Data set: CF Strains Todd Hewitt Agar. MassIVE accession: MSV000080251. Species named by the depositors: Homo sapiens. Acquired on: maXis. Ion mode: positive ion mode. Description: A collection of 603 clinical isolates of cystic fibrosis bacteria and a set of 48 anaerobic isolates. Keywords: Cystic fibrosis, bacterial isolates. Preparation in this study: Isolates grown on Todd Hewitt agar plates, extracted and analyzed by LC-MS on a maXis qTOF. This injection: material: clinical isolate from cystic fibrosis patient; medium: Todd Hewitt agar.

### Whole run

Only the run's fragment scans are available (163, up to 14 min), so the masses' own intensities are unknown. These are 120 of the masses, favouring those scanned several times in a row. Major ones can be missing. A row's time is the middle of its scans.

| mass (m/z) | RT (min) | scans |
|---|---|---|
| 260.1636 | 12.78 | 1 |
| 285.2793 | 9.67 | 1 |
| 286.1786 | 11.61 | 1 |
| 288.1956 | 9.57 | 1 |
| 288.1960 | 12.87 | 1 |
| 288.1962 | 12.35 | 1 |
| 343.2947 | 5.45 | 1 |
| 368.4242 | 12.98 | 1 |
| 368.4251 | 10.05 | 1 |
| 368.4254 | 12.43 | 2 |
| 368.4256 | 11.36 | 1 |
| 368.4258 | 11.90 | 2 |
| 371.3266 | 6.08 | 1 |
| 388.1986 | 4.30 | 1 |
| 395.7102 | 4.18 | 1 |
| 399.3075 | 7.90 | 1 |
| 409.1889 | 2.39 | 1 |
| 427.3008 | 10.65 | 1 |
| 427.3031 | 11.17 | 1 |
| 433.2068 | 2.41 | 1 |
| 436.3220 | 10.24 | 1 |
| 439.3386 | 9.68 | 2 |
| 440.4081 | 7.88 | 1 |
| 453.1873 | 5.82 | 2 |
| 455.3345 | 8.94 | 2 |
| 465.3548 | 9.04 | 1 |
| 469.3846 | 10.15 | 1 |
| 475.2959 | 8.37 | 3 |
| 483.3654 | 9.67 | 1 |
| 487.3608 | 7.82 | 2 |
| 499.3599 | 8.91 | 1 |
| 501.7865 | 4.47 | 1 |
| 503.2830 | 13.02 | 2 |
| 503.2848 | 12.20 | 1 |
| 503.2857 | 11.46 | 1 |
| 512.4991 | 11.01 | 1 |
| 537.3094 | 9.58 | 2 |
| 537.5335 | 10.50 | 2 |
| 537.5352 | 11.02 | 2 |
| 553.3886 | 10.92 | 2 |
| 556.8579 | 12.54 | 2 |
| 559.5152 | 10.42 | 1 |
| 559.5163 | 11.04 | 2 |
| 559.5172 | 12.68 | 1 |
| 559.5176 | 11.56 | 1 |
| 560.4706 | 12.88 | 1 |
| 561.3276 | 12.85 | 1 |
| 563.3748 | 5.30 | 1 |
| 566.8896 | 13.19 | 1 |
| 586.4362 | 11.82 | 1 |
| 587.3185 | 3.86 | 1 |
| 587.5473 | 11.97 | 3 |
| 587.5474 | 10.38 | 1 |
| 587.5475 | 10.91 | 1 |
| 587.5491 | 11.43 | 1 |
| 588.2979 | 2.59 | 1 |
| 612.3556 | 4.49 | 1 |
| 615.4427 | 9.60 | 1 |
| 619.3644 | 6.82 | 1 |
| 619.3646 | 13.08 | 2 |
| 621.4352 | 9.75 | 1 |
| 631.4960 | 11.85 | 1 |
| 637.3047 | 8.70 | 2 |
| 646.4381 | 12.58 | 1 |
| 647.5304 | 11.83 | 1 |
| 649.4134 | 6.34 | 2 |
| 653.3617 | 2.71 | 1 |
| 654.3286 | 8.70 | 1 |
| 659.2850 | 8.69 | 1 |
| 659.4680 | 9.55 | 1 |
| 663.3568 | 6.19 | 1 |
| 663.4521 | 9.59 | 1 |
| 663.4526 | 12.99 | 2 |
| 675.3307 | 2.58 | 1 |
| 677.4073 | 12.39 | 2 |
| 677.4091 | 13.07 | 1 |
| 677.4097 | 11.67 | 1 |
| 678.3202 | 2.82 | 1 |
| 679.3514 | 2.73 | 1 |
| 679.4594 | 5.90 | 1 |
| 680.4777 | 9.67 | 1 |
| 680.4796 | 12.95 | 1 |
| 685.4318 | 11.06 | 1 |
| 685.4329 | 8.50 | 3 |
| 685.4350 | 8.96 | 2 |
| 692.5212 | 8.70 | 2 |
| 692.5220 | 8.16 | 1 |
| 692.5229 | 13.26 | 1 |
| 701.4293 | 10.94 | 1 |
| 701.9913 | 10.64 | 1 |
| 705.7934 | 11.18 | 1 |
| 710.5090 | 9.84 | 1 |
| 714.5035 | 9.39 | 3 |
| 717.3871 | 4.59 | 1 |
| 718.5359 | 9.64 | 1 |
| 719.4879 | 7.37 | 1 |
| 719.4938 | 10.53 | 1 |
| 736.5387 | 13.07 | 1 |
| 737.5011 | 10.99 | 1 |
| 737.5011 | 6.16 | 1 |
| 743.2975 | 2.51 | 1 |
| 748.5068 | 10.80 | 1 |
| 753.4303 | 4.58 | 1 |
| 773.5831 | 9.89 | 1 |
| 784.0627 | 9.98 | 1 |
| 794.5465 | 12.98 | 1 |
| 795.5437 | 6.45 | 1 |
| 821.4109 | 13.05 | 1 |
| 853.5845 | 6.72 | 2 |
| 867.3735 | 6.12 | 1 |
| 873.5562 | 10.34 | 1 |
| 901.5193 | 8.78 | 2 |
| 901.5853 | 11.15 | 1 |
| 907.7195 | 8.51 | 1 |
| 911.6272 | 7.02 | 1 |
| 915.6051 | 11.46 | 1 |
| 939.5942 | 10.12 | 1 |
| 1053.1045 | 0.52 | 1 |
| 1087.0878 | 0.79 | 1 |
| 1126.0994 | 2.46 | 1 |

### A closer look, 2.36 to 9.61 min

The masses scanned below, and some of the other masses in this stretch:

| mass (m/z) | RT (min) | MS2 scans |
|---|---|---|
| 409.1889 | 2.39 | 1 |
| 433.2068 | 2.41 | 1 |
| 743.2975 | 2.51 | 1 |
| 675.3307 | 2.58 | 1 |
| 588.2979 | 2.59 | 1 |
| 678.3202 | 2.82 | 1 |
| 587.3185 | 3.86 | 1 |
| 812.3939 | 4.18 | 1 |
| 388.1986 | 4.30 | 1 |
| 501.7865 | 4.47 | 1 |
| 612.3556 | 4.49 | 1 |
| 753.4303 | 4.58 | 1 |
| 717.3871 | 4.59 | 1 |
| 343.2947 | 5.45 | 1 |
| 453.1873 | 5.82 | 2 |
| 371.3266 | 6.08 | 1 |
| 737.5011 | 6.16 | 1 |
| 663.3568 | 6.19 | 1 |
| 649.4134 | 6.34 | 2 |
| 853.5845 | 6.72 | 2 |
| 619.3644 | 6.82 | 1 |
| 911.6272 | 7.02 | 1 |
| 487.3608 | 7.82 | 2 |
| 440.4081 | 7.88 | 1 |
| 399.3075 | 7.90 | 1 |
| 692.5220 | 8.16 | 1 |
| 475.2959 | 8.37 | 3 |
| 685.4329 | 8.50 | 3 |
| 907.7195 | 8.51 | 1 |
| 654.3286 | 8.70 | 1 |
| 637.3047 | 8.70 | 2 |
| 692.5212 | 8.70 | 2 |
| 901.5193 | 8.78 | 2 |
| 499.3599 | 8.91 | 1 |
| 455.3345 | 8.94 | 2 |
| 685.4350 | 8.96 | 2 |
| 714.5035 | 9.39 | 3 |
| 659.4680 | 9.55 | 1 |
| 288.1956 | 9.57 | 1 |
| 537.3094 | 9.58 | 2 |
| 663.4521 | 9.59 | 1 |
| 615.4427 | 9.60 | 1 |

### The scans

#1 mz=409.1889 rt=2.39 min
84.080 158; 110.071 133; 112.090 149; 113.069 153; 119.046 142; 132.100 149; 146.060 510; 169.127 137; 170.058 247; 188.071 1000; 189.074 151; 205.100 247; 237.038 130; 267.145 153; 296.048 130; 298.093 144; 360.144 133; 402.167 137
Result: Ion C22H25N4O4+, likely [M+H]+ of C22H24N4O4; structure open. A better scan would help confirm this. Confidence 0.74.
Assigned peaks: 84.080: C5H10N+; 110.071: C5H8N3+; 113.069: C5H9N2O+; 119.046: C3H7N2O3+; 146.060: C9H8NO+; 170.058: C11H8NO+; 188.071: C11H10NO2+; 205.100: C16H13+; 267.145: C12H19N4O3+

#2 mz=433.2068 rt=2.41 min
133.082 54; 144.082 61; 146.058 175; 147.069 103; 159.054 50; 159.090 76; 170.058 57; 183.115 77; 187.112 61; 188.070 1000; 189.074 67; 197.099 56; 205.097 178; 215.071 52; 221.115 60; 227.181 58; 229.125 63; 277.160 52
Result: Ion C21H29N4O6+, likely [M+H]+ of C21H28N4O6; structure open. A better scan would help confirm this. Confidence 0.71.
Assigned peaks: 159.054: C9H7N2O+; 159.090: C10H11N2+; 187.112: C13H15O+; 188.070: C11H10NO2+; 205.097: C11H13N2O2+; 215.071: C13H11O3+; 227.181: C17H23+
Ranked candidates for C21H28N4O6 [M+H]+: CC(C)C(NC(=O)C(N)CCC(=O)NC(Cc1c[nH]c2ccccc12)C(=O)O)C(=O)O (in silico) (0.04); CC(C)C(NC(=O)C(N)CCC(=O)O)C(=O)NC(Cc1c[nH]c2ccccc12)C(=O)O (0.03); CC(C)(C)OC(=O)NC(CCC(=O)NC(Cc1c[nH]c2ccccc12)C(=O)O)C(N)=O (0.03); other (0.90)

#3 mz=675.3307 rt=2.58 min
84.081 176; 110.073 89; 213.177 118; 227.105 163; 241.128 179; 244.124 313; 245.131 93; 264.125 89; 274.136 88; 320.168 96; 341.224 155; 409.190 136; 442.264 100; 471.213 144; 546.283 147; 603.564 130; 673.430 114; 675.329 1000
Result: Losses from the precursor: C5H7NO3 to 546.283. Fragments with one fitting formula: 84.081 C5H10N+. Possible markers: 84.081 (lysine or pipecolate immonium).

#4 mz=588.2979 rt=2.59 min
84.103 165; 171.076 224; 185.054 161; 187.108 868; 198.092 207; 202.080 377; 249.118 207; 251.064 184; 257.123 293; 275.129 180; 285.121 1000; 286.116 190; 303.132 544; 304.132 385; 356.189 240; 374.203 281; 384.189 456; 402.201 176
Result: Ion C24H42N7O10+, likely [M+H]+ of C24H41N7O10; structure open. Confidence 0.87. Class: Carboxylic acids and derivatives. A better scan would help confirm this.
Assigned peaks: 171.076: C7H11N2O3+; 187.108: C8H15N2O3+; 198.092: C13H12NO+; 249.118: C8H17N4O5+; 251.064: C11H11N2O5+; 285.121: C16H17N2O3+; 402.201: C21H28N3O5+

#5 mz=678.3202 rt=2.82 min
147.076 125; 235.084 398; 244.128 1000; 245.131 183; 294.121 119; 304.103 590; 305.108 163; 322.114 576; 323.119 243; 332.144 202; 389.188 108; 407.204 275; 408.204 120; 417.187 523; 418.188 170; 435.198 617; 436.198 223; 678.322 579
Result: Tentative composition C29H44N9O10+. Confidence 0.61.
Assigned peaks: 147.076: C5H11N2O3+; 678.322: C29H44N9O10+ (precursor)

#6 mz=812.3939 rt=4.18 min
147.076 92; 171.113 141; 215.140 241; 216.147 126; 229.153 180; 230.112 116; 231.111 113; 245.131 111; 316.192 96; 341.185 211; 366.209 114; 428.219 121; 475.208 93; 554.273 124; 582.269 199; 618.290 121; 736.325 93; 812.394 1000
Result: Tentative composition C41H55N7NaO9+. Another ion of the same compound would help confirm this. Confidence 0.68.
Assigned peaks: 147.076: C5H11N2O3+; 736.325: C39H47N5NaO8+ loss of C2H8N2O; 812.394: C41H55N7NaO9+ (precursor)

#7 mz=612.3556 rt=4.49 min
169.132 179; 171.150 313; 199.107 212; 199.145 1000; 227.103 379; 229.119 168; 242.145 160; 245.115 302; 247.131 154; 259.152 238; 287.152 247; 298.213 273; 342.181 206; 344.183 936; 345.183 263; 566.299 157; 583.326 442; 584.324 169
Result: Losses from the precursor: C2H4 to 584.324. Fragments with one fitting formula: 171.150 C9H19N2O+.

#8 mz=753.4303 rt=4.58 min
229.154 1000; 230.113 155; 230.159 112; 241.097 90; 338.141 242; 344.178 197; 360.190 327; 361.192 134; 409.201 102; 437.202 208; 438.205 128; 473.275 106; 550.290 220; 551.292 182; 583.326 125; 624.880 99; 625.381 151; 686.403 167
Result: Not annotated.

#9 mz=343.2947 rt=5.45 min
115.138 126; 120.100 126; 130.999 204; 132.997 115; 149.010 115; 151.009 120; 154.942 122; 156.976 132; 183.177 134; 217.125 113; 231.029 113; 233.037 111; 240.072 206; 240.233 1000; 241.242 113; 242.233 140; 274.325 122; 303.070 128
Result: Tentative composition C19H39N2O3+. Some main peaks are unassigned, so the spectrum may be mixed.

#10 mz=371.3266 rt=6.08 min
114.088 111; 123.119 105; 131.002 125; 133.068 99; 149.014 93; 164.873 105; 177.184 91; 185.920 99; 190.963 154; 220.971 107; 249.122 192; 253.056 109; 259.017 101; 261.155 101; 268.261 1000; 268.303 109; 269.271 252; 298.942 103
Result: Tentative composition C21H43N2O3+. Some main peaks are unassigned, so the spectrum may be mixed.

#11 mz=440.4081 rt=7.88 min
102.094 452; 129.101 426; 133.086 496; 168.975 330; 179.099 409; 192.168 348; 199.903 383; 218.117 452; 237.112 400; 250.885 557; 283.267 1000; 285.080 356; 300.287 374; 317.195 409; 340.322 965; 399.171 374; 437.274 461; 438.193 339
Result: Tentative composition C27H54NO3+. A better scan would help confirm this. Some main peaks are unassigned, so the spectrum may be mixed.

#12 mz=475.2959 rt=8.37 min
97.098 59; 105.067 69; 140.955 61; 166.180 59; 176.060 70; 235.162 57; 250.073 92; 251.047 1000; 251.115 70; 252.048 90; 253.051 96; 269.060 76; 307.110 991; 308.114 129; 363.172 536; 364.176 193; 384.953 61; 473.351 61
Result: Tentative composition C28H44O4P+. Confidence 0.90. Class: Organic phosphoric acids and derivatives.
Assigned peaks: 307.110: C16H20O4P+; 363.172: C20H28O4P+

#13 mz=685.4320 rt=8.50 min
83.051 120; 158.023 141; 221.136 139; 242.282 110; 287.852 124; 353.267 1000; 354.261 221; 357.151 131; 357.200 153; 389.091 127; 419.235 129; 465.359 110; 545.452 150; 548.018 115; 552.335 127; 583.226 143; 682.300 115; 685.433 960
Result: Tentative composition C42H63NaO4P+. Another ion of the same compound would help confirm this.

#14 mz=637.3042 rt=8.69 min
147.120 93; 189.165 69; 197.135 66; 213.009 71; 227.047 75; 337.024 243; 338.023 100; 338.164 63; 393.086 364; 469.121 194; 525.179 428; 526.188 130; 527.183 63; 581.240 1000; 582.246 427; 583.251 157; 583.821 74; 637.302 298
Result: Tentative composition C33H51O8P2+. Confidence 0.58.
Assigned peaks: 393.086: C15H23O8P2+; 525.179: C25H35O8P2+; 581.240: C29H43O8P2+ loss of C4H8; 637.302: C33H51O8P2+ (precursor)
Ranked candidates for C33H50O8P2 [M+H]+: CC(C)(C)c1ccc(OP2(=O)OCC3(CO2)COP(=O)(Oc2ccc(C(C)(C)C)cc2C(C)(C)C)OC3)c(C(C)(C)C)c1 (0.47); other (0.53)

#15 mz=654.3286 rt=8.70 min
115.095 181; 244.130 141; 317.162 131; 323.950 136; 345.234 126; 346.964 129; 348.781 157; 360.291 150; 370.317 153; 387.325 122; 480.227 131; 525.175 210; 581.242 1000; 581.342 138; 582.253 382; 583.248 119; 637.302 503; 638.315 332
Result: Tentative composition C23H49N7NaO13+. Another ion of the same compound would help confirm this. Confidence 0.61.
Assigned peaks: 387.325: C22H39N6+; 525.175: C15H30N6NaO13+; 581.242: C19H38N6NaO13+ loss of C4H11N; 582.253: C20H41N5NaO13+ loss of C3H8N2; 583.248: C19H40N6NaO13+ loss of C4H9N; 637.302: C23H46N6NaO13+ loss of NH3

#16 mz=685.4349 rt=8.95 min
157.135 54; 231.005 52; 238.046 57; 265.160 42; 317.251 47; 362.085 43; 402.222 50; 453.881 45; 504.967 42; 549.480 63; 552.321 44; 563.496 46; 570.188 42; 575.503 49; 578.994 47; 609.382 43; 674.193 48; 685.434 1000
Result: The ion is C42H63NaO4P+. Another ion of the same compound would help confirm this.

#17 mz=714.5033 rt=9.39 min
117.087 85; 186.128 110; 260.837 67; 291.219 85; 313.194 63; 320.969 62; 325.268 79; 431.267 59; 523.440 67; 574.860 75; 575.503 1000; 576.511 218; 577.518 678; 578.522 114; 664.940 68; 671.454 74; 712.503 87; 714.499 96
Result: A weak lead: PS O-33:2, C39H74NO9P, [M+H-H2O]+. Confidence 0.58.
Assigned peaks: 186.128: C13H16N+; 313.194: C24H25+; 575.503: C37H67O4+; 577.518: C37H69O4+; 714.499: C39H73NO8P+ (precursor)

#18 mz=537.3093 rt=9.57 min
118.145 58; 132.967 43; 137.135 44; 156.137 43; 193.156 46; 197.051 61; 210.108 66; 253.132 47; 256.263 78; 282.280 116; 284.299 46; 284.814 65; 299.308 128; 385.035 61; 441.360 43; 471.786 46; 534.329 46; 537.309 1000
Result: Tentative composition C31H47NaO4P+. Another ion of the same compound would help confirm this.

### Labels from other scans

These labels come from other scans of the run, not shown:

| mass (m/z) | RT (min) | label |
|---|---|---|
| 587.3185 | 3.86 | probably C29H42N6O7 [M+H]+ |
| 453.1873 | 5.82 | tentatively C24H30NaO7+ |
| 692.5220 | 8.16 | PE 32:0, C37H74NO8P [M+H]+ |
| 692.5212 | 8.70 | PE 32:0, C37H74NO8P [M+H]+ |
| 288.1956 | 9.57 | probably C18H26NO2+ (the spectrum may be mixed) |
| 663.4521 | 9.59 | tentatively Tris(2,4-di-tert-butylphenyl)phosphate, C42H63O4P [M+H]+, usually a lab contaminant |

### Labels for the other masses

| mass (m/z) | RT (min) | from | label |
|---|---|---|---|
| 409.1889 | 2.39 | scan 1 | probably C22H24N4O4 [M+H]+ |
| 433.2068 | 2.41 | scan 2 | probably C21H28N4O6 [M+H]+ |
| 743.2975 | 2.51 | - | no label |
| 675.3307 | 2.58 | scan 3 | no label |
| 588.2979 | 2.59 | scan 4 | probably C24H41N7O10 [M+H]+ |
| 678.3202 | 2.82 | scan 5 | tentatively C29H44N9O10+ |
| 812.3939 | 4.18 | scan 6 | tentatively C41H55N7NaO9+ |
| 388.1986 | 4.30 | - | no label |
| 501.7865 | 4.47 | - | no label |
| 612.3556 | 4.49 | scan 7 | no label |
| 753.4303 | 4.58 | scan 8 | no label |
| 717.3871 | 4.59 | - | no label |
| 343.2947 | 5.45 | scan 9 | tentatively C19H39N2O3+ (the spectrum may be mixed) |
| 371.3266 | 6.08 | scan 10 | tentatively C21H43N2O3+ (the spectrum may be mixed) |
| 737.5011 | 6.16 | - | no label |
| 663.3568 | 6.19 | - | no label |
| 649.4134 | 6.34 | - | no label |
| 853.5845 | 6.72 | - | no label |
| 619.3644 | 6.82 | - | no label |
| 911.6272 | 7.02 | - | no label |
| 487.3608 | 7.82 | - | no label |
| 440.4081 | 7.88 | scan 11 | tentatively C27H54NO3+ (the spectrum may be mixed) |
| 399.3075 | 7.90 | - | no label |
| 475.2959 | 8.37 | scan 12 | tentatively C28H44O4P+ |
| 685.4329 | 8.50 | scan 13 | tentatively C42H63NaO4P+ |
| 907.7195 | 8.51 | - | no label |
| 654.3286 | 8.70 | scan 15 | tentatively C23H49N7NaO13+ |
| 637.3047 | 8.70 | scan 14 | tentatively C33H51O8P2+ |
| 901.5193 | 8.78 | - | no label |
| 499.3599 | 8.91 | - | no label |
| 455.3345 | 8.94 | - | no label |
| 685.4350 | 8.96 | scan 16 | probably C42H63NaO4P+ |
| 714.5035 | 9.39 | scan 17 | tentatively PS O-33:2, C39H74NO9P [M+H-H2O]+ |
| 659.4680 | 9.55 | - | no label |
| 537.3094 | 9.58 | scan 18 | tentatively C31H47NaO4P+ |
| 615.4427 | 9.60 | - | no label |